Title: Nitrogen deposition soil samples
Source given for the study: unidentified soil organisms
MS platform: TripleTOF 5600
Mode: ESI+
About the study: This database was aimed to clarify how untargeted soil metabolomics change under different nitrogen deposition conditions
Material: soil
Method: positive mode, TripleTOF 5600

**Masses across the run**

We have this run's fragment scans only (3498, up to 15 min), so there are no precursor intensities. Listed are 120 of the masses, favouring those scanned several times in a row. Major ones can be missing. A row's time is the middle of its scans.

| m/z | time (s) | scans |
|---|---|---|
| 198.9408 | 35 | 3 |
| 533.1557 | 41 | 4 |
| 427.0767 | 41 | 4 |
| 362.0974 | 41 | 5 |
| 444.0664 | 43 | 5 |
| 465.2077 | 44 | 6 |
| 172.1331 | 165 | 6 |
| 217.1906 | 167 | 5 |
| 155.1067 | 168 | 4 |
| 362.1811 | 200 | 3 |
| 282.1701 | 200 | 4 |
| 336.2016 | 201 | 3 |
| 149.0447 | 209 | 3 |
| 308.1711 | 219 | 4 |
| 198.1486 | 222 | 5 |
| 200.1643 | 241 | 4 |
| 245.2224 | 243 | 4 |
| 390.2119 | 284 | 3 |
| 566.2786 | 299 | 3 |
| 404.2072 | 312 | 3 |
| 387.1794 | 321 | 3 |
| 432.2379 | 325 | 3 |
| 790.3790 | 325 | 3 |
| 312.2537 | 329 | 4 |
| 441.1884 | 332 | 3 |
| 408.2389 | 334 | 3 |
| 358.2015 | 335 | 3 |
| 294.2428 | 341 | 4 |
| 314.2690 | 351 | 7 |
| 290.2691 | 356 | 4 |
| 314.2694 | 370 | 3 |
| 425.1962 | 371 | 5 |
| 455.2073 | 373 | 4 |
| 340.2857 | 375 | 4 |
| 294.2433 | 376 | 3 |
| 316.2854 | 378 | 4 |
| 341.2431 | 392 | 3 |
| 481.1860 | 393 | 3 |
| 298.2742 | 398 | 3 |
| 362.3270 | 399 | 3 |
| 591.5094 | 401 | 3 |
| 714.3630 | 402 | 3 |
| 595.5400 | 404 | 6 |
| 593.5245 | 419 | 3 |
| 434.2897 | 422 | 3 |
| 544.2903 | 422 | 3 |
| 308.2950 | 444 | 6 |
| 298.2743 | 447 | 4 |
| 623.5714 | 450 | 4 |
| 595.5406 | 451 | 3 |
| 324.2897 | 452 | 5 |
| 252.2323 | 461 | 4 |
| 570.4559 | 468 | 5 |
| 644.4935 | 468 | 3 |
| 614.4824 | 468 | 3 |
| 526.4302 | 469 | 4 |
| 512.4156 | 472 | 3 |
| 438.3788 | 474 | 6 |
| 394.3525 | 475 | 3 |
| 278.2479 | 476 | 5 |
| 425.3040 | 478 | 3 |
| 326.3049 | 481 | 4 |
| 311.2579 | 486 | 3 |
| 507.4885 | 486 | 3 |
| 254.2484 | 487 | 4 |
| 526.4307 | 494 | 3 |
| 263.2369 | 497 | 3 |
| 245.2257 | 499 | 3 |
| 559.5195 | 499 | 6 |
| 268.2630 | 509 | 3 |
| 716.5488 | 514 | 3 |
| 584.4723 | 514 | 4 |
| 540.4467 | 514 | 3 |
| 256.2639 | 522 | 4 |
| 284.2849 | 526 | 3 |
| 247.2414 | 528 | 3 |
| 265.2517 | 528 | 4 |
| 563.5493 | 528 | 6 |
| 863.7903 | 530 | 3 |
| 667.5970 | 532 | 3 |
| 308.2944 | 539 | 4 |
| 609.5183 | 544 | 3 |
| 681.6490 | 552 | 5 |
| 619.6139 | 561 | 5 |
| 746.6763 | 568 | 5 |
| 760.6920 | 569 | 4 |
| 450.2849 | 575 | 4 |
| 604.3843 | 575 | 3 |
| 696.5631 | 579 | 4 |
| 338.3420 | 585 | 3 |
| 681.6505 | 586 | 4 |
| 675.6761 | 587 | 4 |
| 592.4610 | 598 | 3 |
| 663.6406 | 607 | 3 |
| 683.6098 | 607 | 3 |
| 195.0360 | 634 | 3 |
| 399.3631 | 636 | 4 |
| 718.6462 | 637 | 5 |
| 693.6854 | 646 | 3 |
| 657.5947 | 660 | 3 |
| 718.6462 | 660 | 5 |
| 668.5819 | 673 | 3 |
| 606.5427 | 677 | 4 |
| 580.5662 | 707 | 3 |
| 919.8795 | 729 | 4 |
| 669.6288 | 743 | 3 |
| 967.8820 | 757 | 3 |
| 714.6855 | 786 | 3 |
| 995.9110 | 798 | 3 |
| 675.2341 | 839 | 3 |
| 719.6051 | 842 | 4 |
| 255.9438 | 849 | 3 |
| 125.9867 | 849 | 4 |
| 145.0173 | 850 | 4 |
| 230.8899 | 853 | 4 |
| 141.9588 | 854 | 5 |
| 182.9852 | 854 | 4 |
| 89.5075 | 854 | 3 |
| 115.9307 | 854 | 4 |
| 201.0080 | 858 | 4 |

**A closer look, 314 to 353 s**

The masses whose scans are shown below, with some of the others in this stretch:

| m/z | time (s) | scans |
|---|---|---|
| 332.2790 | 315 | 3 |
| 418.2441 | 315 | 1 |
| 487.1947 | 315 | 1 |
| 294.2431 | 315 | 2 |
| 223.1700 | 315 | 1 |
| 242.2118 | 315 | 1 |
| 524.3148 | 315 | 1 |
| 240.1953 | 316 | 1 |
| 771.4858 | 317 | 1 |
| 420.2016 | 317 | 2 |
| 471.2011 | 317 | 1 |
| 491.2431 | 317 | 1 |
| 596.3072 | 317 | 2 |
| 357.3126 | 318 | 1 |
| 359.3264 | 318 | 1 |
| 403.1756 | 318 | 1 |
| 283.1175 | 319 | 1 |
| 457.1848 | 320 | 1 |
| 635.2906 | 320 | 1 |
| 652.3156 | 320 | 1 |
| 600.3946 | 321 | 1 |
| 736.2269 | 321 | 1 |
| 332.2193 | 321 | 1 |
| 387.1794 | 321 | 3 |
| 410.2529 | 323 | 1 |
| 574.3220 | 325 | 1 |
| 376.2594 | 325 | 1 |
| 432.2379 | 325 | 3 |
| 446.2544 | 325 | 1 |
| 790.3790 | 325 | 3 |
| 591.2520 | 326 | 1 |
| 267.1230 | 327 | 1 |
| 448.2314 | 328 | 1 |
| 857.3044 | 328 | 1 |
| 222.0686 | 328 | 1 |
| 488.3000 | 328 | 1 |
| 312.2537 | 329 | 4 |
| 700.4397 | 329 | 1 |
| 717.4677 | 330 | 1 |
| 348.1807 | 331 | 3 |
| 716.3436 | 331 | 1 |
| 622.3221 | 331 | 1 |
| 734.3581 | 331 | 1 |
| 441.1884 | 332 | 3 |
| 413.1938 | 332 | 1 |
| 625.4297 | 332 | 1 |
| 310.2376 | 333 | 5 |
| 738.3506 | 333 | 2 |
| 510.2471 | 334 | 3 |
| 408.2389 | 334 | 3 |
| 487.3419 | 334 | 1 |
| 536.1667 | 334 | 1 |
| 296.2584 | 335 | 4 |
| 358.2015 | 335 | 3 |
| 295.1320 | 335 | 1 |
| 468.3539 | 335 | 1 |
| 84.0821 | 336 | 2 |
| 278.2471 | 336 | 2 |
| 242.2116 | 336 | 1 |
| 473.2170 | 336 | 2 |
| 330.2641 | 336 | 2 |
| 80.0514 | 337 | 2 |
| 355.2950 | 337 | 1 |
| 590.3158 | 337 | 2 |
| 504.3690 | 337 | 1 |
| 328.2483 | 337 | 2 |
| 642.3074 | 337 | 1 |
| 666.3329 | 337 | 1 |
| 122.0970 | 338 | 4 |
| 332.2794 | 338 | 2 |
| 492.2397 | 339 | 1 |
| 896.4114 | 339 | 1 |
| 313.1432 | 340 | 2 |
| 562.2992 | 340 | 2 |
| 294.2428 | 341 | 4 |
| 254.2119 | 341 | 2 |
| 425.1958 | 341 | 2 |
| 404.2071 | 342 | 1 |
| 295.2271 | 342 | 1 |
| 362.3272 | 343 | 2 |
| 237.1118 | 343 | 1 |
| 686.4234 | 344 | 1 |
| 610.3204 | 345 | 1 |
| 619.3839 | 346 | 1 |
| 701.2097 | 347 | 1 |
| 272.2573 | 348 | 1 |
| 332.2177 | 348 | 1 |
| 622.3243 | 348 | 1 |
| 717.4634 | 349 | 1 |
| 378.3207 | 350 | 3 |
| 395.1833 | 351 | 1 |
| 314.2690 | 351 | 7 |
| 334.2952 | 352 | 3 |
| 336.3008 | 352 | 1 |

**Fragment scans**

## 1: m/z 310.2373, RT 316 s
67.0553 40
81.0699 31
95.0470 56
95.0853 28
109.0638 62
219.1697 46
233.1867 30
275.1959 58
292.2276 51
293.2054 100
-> Tentative composition C18H32NO3+. Much of the strong signal is not assigned to this ion.

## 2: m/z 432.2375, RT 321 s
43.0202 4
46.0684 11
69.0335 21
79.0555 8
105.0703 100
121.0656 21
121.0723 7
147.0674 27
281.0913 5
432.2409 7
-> Tentative composition C24H34NO6+. Estimated probability 0.79.
Fragment ions: m/z 69.0335 C4H5O+; m/z 79.0555 C6H7+; m/z 105.0703 C8H9+; m/z 121.0656 C8H9O+; m/z 432.2409 C24H34NO6+ (precursor)

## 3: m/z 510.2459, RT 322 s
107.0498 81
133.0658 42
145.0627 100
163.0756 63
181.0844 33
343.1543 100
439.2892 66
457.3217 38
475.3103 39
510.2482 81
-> Tentative composition C29H36NO7+. A better scan would help confirm this.

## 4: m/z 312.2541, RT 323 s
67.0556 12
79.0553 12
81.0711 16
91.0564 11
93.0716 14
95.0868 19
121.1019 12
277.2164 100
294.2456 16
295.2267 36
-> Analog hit: 5-(1,2,4a,5-tetramethyl-7-oxo-3,4,8,8a-tetrahydro-2H-naphthalen-1-yl)-3-methylpentanoic acid | CC1=CC(=O)CC2C1(C)CCC(C)C2(C)CCC(C)CC(=O)O | [M+NH4]+ | delta -26.0157 | -C2H2. Ion C18H34NO3+, neutral C18H30O3. Treat the relationship as a lead only.
Fragment ions: m/z 67.0556 C5H7+; m/z 79.0553 C6H7+; m/z 81.0711 C6H9+; m/z 93.0716 C7H9+; m/z 95.0868 C7H11+; m/z 121.1019 C9H13+ (loss of C9H21NO3); m/z 277.2164 C18H29O2+ (loss of H2O + NH3); m/z 295.2267 C18H31O3+ (loss of NH3)

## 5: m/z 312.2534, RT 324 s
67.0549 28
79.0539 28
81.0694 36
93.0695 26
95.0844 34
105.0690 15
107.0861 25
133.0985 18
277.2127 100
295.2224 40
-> Ion formula C18H34NO3+; adduct and structure open. Estimated probability 1.00.
Fragment ions: m/z 67.0549 C5H7+; m/z 79.0539 C6H7+; m/z 81.0694 C6H9+; m/z 93.0695 C7H9+; m/z 95.0844 C7H11+; m/z 105.0690 C8H9+; m/z 107.0861 C8H11+

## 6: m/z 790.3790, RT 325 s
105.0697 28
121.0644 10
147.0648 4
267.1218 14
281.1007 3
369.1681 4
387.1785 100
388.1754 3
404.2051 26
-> C44H56NO12+; most likely C22H26O6 as [2M+NH4]+. No structure assigned. This ion alone may not settle the call. Estimated probability 0.86.
Fragment ions: m/z 105.0697 C8H9+; m/z 121.0644 C8H9O+; m/z 267.1218 C14H19O5+

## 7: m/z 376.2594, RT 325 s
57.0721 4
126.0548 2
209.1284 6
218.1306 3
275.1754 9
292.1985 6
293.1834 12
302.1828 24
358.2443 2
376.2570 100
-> Ion formula C21H34N3O3+; adduct and structure open.

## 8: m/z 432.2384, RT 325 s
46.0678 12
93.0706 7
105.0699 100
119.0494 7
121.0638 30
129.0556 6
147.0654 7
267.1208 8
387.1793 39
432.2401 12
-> Tentative composition C24H34NO6+. Estimated probability 0.85.
Fragment ions: m/z 93.0706 C7H9+; m/z 105.0699 C8H9+; m/z 119.0494 C8H7O+; m/z 121.0638 C8H9O+; m/z 129.0556 C6H9O3+; m/z 147.0654 C6H11O4+; m/z 267.1208 C14H19O5+ (loss of C10H15NO); m/z 387.1793 C22H27O6+ (loss of C2H7N); m/z 432.2401 C24H34NO6+ (precursor)

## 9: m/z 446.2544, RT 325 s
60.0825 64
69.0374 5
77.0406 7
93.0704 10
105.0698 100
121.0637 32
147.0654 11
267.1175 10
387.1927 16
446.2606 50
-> Fragments with one fitting formula: 93.0704 C7H9+, 60.0825 C3H10N+.

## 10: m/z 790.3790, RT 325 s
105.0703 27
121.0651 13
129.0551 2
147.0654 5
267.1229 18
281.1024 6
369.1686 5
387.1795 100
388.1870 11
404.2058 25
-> C44H56NO12+; most likely C22H26O6 as [2M+NH4]+. No structure assigned. This ion alone may not settle the call. Estimated probability 0.86.
Fragment ions: m/z 105.0703 C8H9+; m/z 121.0651 C8H9O+; m/z 147.0654 C6H11O4+; m/z 267.1229 C14H19O5+; m/z 281.1024 C14H17O6+; m/z 369.1686 C22H25O5+; m/z 387.1795 C22H27O6+; m/z 404.2058 C22H30NO6+

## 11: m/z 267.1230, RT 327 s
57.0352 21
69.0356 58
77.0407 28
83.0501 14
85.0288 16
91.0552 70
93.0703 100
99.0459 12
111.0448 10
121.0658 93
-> Ion formula C14H19O5+; adduct and structure open. Estimated probability 1.00.
Ranked candidates for C14H20O6 [M+H-H2O]+: Cc1ccc(C2OC(CO)C(O)C(C(O)CO)O2)cc1: 0.06; Cc1ccc(C2OCC(O)C(C(O)C(O)CO)O2)cc1: 0.06; other: 0.88
Fragment ions: m/z 83.0501 C5H7O+ (loss of C9H12O4); m/z 85.0288 C4H5O2+ (loss of C10H14O3); m/z 91.0552 C7H7+ (loss of C7H12O5); m/z 93.0703 C7H9+ (loss of C7H10O5); m/z 111.0448 C6H7O2+ (loss of C8H12O3); m/z 121.0658 C8H9O+ (loss of C6H10O4)

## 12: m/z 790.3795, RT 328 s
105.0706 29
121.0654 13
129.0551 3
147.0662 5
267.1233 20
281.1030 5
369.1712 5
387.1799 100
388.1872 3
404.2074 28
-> C44H56NO12+; most likely C22H26O6 as [2M+NH4]+. No structure assigned. This ion alone may not settle the call. Estimated probability 0.80.
Fragment ions: m/z 105.0706 C8H9+; m/z 121.0654 C8H9O+; m/z 147.0662 C6H11O4+; m/z 267.1233 C14H19O5+; m/z 281.1030 C14H17O6+; m/z 369.1712 C22H25O5+; m/z 387.1799 C22H27O6+; m/z 404.2074 C22H30NO6+

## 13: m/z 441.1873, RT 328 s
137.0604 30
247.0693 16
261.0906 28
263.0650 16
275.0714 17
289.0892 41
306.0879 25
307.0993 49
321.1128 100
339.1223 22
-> C25H29O7+; most likely C25H28O7 as [M+H]+. No structure assigned. Estimated probability 0.80.
Ranked candidates for C25H28O7 [M+H]+: COc1cc(C2Oc3c(OC)cc(C=CC=O)cc3C2COC(=O)CC(C)C)ccc1O: 0.46; other: 0.54
Fragment ions: m/z 137.0604 C8H9O2+; m/z 261.0906 C18H13O2+ (loss of C7H16O5); m/z 307.0993 C19H15O4+ (loss of C6H14O3); m/z 321.1128 C20H17O4+ (loss of C5H12O3); m/z 339.1223 C20H19O5+ (loss of C5H10O2)

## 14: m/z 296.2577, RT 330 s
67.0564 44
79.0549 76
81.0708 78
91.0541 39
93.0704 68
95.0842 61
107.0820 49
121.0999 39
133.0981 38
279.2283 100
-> Tentative composition C18H34NO2+. Estimated probability 0.86.
Fragment ions: m/z 79.0549 C6H7+; m/z 81.0708 C6H9+; m/z 91.0541 C7H7+; m/z 93.0704 C7H9+; m/z 95.0842 C7H11+; m/z 121.0999 C9H13+ (loss of C9H21NO2)

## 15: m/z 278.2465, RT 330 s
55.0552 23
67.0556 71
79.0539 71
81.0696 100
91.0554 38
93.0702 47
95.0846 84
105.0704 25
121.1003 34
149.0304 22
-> Ion formula C18H32NO+; adduct and structure open. Estimated probability 0.99.
Fragment ions: m/z 55.0552 C4H7+; m/z 67.0556 C5H7+; m/z 79.0539 C6H7+ (loss of C12H25NO); m/z 81.0696 C6H9+ (loss of C12H23NO); m/z 91.0554 C7H7+ (loss of C11H25NO); m/z 93.0702 C7H9+ (loss of C11H23NO); m/z 95.0846 C7H11+ (loss of C11H21NO); m/z 105.0704 C8H9+ (loss of C10H23NO); m/z 121.1003 C9H13+ (loss of C9H19NO)

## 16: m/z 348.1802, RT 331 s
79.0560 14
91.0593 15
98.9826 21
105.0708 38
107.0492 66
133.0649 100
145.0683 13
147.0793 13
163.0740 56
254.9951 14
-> C19H26NO5+; most likely C19H22O5 as [M+NH4]+. No structure assigned. Estimated probability 0.88.
Ranked candidates for C19H22O5 [M+NH4]+: OCC(O)COc1ccc(Cc2ccc(OCC3CO3)cc2)cc1: 0.10; other: 0.90
Fragment ions: m/z 79.0560 C6H7+; m/z 105.0708 C8H9+; m/z 107.0492 C7H7O+; m/z 133.0649 C9H9O+; m/z 147.0793 C10H11O+; m/z 163.0740 C10H11O2+ (loss of C9H15NO3)

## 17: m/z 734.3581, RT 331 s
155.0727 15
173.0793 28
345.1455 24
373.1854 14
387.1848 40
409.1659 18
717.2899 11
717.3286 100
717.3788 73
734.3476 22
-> Losses from the precursor: NH3 to 717.3286.

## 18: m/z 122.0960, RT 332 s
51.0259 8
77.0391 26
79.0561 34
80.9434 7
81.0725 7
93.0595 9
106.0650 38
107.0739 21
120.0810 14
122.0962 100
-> C8H12N+; most likely C8H11N as [M+H]+. No structure assigned. Estimated probability 0.85.
Ranked candidates for C8H11N [M+H]+: 2,4,6-Trimethylpyridine, Cc1cc(C)nc(C)c1: 0.10; 3,5-Xylidine, Cc1cc(C)cc(N)c1: 0.04; 2,3-Xylidine, Cc1cccc(N)c1C: 0.03; 2,4-Dimethylaniline, Cc1ccc(N)c(C)c1: 0.03; other: 0.80
Fragment ions: m/z 77.0391 C6H5+ (loss of C2H7N); m/z 106.0650 C7H8N+ (loss of CH4); m/z 122.0962 C8H12N+ (precursor)

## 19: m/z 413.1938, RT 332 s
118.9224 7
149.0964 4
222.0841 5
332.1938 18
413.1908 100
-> Ion formula C22H30NaO6+; adduct and structure open. This ion alone may not settle the call.

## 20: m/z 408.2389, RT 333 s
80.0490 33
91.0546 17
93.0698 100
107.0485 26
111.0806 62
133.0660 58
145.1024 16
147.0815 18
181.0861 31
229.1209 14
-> Ion formula C22H34NO6+; adduct and structure open. Estimated probability 0.97.
Fragment ions: m/z 91.0546 C7H7+; m/z 93.0698 C7H9+; m/z 107.0485 C7H7O+; m/z 111.0806 C7H11O+; m/z 133.0660 C9H9O+; m/z 145.1024 C11H13+; m/z 147.0815 C10H11O+; m/z 181.0861 C10H13O3+; m/z 229.1209 C15H17O2+ (loss of C7H17NO4)

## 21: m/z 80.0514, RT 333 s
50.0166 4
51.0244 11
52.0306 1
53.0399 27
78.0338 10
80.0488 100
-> Ion formula C5H6N+; adduct and structure open. Estimated probability 0.91. Class: Pyridines and derivatives.
Fragment ions: m/z 51.0244 C4H3+ (loss of CH3N); m/z 53.0399 C4H5+ (loss of HCN); m/z 80.0488 C5H6N+ (precursor)

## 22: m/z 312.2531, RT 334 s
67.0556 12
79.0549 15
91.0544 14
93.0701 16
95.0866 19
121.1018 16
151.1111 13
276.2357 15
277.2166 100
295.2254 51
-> Ion formula C18H34NO3+; adduct and structure open. Estimated probability 1.00.
Fragment ions: m/z 67.0556 C5H7+; m/z 79.0549 C6H7+; m/z 91.0544 C7H7+; m/z 93.0701 C7H9+; m/z 95.0866 C7H11+; m/z 121.1018 C9H13+ (loss of C9H21NO3); m/z 151.1111 C10H15O+ (loss of C8H19NO2); m/z 277.2166 C18H29O2+ (loss of H2O + NH3); m/z 295.2254 C18H31O3+ (loss of NH3)

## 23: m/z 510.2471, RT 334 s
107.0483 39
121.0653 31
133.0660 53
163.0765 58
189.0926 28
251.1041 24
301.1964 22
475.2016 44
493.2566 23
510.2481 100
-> Ion formula C29H36NO7+; adduct and structure open. Estimated probability 0.96. Class: Benzene and substituted derivatives. A better scan would help confirm this.
Fragment ions: m/z 107.0483 C7H7O+; m/z 121.0653 C8H9O+; m/z 133.0660 C9H9O+; m/z 163.0765 C10H11O2+; m/z 189.0926 C12H13O2+; m/z 301.1964 C23H25+; m/z 510.2481 C29H36NO7+ (precursor)

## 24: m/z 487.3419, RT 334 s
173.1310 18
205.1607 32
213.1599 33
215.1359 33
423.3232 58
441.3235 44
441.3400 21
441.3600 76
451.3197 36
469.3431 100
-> Tentative composition C30H47O5+. Much of the strong signal is not assigned to this ion.

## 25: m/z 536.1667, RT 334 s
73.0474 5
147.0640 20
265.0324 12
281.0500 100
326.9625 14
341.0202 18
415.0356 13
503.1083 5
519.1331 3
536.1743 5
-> Likely siloxane background ion. Estimated probability 0.95.

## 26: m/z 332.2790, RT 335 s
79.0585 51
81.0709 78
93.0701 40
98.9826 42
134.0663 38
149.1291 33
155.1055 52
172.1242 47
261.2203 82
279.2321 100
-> Tentative composition C18H38NO4+. A better scan would help confirm this. Estimated probability 0.82.
Fragment ions: m/z 81.0709 C6H9+; m/z 93.0701 C7H9+; m/z 155.1055 C9H15O2+; m/z 261.2203 C18H29O+; m/z 279.2321 C18H31O2+ (loss of 2 H2O + NH3)

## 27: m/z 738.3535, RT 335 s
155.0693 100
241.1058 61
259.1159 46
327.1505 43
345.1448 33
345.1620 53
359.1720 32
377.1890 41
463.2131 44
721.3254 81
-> Candidate ion formulas, none certain: C46H48N3O6+ 0.18. Losses from the precursor: NH3 to 721.3254.

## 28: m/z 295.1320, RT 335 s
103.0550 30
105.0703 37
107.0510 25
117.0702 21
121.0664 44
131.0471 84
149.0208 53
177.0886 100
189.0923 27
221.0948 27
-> Tentative composition C19H19O3+. This ion alone may not settle the call. Much of the strong signal is not assigned to this ion.

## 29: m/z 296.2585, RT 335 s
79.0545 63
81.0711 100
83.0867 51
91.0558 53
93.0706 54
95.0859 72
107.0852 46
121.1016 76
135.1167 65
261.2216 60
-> Ion formula C18H34NO2+; adduct and structure open. Estimated probability 0.98.
Fragment ions: m/z 79.0545 C6H7+; m/z 81.0711 C6H9+; m/z 83.0867 C6H11+; m/z 91.0558 C7H7+; m/z 93.0706 C7H9+; m/z 95.0859 C7H11+; m/z 107.0852 C8H11+ (loss of C10H23NO2); m/z 121.1016 C9H13+ (loss of C9H21NO2); m/z 135.1167 C10H15+ (loss of C8H19NO2); m/z 261.2216 C18H29O+ (loss of H2O + NH3)

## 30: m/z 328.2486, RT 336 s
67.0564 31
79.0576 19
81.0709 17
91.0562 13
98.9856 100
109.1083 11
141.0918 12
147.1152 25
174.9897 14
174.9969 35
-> Tentative composition C18H34NO4+. A better scan would help confirm this. Much of the strong signal is not assigned to this ion.

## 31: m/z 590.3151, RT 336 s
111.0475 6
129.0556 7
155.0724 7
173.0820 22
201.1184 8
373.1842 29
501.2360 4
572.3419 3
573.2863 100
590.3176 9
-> C28H48NO12+; most likely C28H44O12 as [M+NH4]+. No structure assigned. Estimated probability 0.93.
Ranked candidates for C28H44O12 [M+NH4]+: O=C1CCCCC(=O)OCCCCOC(=O)CCC(=O)OCCCCOC(=O)CCCCC(=O)OCCCCO1 (in silico): 0.11; other: 0.89
Fragment ions: m/z 129.0556 C6H9O3+; m/z 173.0820 C8H13O4+; m/z 373.1842 C18H29O8+; m/z 573.2863 C28H45O12+ (loss of NH3); m/z 590.3176 C28H48NO12+ (precursor)

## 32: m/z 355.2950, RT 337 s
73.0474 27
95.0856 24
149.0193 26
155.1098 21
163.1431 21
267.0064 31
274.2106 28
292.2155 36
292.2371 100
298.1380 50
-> Fragments with one fitting formula: 163.1431 C7H19N2O2+.

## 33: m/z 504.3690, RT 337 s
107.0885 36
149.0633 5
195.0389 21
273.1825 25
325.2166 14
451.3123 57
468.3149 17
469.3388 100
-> Tentative composition C30H50NO5+. This ion alone may not settle the call.

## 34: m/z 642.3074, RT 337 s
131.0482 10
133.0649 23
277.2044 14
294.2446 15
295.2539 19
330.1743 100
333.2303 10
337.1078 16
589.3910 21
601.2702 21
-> Ion formula C38H44NO8+; adduct and structure open. This ion alone may not settle the call.

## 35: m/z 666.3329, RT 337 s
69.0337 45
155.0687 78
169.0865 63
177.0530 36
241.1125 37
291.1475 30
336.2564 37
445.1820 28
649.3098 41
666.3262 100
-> Losses from the precursor: NH3 to 649.3098.

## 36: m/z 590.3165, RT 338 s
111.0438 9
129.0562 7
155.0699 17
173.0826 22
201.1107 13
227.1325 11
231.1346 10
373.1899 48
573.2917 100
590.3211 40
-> C28H48NO12+; most likely C28H44O12 as [M+NH4]+. No structure assigned. Estimated probability 0.94.
Ranked candidates for C28H44O12 [M+NH4]+: O=C1CCCCC(=O)OCCCCOC(=O)CCC(=O)OCCCCOC(=O)CCCCC(=O)OCCCCO1 (in silico): 0.11; other: 0.89
Fragment ions: m/z 111.0438 C6H7O2+; m/z 129.0562 C6H9O3+; m/z 155.0699 C8H11O3+; m/z 173.0826 C8H13O4+; m/z 201.1107 C10H17O4+; m/z 373.1899 C18H29O8+; m/z 573.2917 C28H45O12+ (loss of NH3); m/z 590.3211 C28H48NO12+ (precursor)

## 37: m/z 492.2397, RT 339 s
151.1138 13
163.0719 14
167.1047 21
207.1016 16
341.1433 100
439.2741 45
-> Tentative composition C29H34NO6+. This ion alone may not settle the call. Estimated probability 0.78.
Fragment ions: m/z 207.1016 C12H15O3+

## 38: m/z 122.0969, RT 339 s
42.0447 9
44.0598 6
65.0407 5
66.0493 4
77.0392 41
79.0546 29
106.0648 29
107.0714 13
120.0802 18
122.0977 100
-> C8H12N+; most likely C8H11N as [M+H]+. No structure assigned. Estimated probability 0.97. Class: Pyridines and derivatives.
Ranked candidates for C8H11N [M+H]+: 2,4,6-Trimethylpyridine, Cc1cc(C)nc(C)c1: 0.28; 2,3,6-trimethylpyridine, Cc1ccc(C)c(C)n1: 0.06; 2,3,5-Trimethylpyridine, Cc1cnc(C)c(C)c1: 0.04; other: 0.62
Fragment ions: m/z 77.0392 C6H5+ (loss of C2H7N); m/z 79.0546 C6H7+ (loss of C2H5N); m/z 106.0648 C7H8N+ (loss of CH4); m/z 122.0977 C8H12N+ (precursor)

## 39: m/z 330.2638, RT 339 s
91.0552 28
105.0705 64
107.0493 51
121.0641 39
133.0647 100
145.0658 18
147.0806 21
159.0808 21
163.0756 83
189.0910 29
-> Tentative composition C18H36NO4+. Estimated probability 0.77.
Fragment ions: m/z 91.0552 C7H7+; m/z 105.0705 C8H9+; m/z 107.0493 C7H7O+; m/z 121.0641 C8H9O+; m/z 133.0647 C9H9O+; m/z 145.0658 C10H9O+; m/z 147.0806 C10H11O+; m/z 159.0808 C11H11O+; m/z 163.0756 C10H11O2+

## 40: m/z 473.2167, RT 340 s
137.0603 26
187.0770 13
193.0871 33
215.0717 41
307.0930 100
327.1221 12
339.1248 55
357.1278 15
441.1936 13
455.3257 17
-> Tentative composition C26H33O8+. Estimated probability 0.77.
Fragment ions: m/z 137.0603 C8H9O2+; m/z 187.0770 C12H11O2+; m/z 193.0871 C11H13O3+; m/z 215.0717 C13H11O3+; m/z 327.1221 C19H19O5+ (loss of C7H14O3); m/z 339.1248 C20H19O5+ (loss of C6H14O3); m/z 441.1936 C25H29O7+ (loss of CH4O)

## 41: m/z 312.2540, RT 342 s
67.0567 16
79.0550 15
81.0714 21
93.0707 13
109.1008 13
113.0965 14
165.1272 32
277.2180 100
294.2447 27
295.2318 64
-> Ion formula C18H34NO3+; adduct and structure open. Estimated probability 1.00.
Fragment ions: m/z 79.0550 C6H7+; m/z 81.0714 C6H9+; m/z 93.0707 C7H9+; m/z 109.1008 C8H13+; m/z 113.0965 C7H13O+ (loss of C11H21NO2); m/z 165.1272 C11H17O+ (loss of C7H17NO2); m/z 277.2180 C18H29O2+ (loss of H2O + NH3); m/z 294.2447 C18H32NO2+ (loss of H2O)

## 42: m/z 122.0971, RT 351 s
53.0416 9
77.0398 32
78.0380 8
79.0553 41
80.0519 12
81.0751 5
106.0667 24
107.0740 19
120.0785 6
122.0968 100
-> C8H12N+; most likely C8H11N as [M+H]+. No structure assigned. Estimated probability 0.97. Class: Pyridines and derivatives.
Ranked candidates for C8H11N [M+H]+: 2,4,6-Trimethylpyridine, Cc1cc(C)nc(C)c1: 0.28; 2,3,6-trimethylpyridine, Cc1ccc(C)c(C)n1: 0.06; 2,3,5-Trimethylpyridine, Cc1cnc(C)c(C)c1: 0.04; other: 0.62
Fragment ions: m/z 77.0398 C6H5+ (loss of C2H7N); m/z 79.0553 C6H7+ (loss of C2H5N); m/z 106.0667 C7H8N+ (loss of CH4); m/z 122.0968 C8H12N+ (precursor)

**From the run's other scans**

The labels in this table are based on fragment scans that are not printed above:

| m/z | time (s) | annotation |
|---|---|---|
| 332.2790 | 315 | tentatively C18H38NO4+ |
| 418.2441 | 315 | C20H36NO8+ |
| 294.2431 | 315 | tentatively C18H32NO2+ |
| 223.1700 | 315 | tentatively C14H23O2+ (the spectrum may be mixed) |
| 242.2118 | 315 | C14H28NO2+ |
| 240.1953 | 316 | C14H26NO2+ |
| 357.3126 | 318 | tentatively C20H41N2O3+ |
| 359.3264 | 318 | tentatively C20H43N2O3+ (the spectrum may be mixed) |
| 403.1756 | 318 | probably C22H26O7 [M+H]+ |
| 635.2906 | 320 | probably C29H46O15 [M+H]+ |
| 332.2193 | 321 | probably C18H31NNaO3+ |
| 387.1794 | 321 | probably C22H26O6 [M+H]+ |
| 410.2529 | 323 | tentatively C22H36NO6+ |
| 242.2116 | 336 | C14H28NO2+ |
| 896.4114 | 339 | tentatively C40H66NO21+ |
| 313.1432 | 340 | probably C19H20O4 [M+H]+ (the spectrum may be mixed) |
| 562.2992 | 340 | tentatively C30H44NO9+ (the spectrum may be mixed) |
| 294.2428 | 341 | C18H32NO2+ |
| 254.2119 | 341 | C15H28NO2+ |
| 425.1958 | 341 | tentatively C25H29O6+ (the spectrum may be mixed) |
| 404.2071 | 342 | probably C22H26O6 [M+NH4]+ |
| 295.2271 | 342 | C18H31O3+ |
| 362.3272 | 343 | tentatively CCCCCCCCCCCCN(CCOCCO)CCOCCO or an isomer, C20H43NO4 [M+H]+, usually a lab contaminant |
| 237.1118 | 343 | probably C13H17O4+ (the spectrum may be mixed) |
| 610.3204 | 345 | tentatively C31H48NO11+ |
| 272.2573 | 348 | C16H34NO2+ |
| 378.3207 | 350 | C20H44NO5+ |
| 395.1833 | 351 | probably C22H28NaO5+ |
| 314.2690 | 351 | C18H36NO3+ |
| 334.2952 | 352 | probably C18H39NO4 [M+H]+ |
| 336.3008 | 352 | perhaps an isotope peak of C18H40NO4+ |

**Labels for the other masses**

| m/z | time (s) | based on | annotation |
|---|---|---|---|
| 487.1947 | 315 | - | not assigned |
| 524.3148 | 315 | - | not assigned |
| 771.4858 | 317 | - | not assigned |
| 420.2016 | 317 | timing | probably [M+NH4]+ of the molecule that gives 403.1756 (C22H26O7) |
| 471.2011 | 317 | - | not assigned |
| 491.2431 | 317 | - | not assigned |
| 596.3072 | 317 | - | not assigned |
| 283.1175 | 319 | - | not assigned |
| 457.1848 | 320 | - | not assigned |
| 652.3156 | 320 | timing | probably [M+NH4]+ of the molecule that gives 635.2906 (C29H46O15) |
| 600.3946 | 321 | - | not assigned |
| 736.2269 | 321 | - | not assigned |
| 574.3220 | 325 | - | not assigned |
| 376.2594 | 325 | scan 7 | probably C21H34N3O3+ |
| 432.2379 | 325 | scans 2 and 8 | tentatively C24H34NO6+ |
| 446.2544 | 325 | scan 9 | not assigned |
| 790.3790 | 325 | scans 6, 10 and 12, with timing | probably [2M+NH4]+ of the molecule that gives 387.1794 (C22H26O6) |
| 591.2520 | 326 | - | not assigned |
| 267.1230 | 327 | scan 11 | C14H19O5+ |
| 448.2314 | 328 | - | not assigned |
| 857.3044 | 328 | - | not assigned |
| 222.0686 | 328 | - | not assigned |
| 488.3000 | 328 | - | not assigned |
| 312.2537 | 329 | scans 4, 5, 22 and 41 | probably C18H30O3 [M+NH4]+ |
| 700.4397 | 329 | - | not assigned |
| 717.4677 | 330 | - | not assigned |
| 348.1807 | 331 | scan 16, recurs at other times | probably C19H22O5 [M+NH4]+ (perhaps background, or a peak's tail) |
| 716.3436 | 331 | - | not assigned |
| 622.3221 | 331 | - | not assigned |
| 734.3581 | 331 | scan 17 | not assigned |
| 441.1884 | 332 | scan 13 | probably C25H28O7 [M+H]+ |
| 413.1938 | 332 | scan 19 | probably C22H30NaO6+ |
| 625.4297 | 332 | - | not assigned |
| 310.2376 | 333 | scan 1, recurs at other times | tentatively C18H32NO3+ (the spectrum may be mixed) (perhaps background, or a peak's tail) |
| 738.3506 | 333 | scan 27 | not assigned |
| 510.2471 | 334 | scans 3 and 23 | tentatively C29H36NO7+ |
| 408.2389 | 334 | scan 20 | C22H34NO6+ |
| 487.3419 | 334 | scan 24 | tentatively C30H47O5+ (the spectrum may be mixed) |
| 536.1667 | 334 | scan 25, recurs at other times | probably a siloxane background ion (perhaps background, or a peak's tail) |
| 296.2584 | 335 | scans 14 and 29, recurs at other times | tentatively C18H34NO2+ (perhaps background, or a peak's tail) |
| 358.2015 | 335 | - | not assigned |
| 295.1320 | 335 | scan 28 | tentatively C19H19O3+ (the spectrum may be mixed) |
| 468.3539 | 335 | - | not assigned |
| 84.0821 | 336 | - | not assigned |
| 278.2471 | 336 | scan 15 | C18H32NO+ |
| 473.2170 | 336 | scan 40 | tentatively C26H33O8+ |
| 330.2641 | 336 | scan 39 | tentatively C18H36NO4+ |
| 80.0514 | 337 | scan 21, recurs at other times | C5H6N+ (perhaps background, or a peak's tail) |
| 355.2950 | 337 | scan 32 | not assigned |
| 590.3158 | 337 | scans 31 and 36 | probably C28H44O12 [M+NH4]+ |
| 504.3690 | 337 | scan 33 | tentatively C30H50NO5+ |
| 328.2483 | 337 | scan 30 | tentatively C18H34NO4+ (the spectrum may be mixed) |
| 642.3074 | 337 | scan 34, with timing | probably [2M+NH4]+ of the molecule that gives 313.1432 (C19H20O4) |
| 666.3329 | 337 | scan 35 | not assigned |
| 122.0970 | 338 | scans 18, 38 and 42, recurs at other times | probably C8H11N [M+H]+ (perhaps background, or a peak's tail) |
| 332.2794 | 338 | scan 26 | tentatively C18H38NO4+ |
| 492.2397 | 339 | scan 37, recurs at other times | tentatively C29H34NO6+ (perhaps background, or a peak's tail) |
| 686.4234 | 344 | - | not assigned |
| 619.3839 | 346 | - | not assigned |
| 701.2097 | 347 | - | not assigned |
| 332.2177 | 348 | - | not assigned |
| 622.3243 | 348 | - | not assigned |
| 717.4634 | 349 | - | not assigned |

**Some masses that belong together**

- At 318 s, 2 masses probably come from one molecule, C22H26O7: 403.1756 [M+H]+ and 420.2016 [M+NH4]+.
- At 320 s, 2 masses probably come from one molecule, C29H46O15: 635.2906 [M+H]+ and 652.3156 [M+NH4]+.
- At 321 s, 2 masses probably come from one molecule, C22H26O6: 387.1794 [M+H]+ and 790.3790 [2M+NH4]+.
- At 340 s, 2 masses probably come from one molecule, C19H20O4: 313.1432 [M+H]+ and 642.3074 [2M+NH4]+.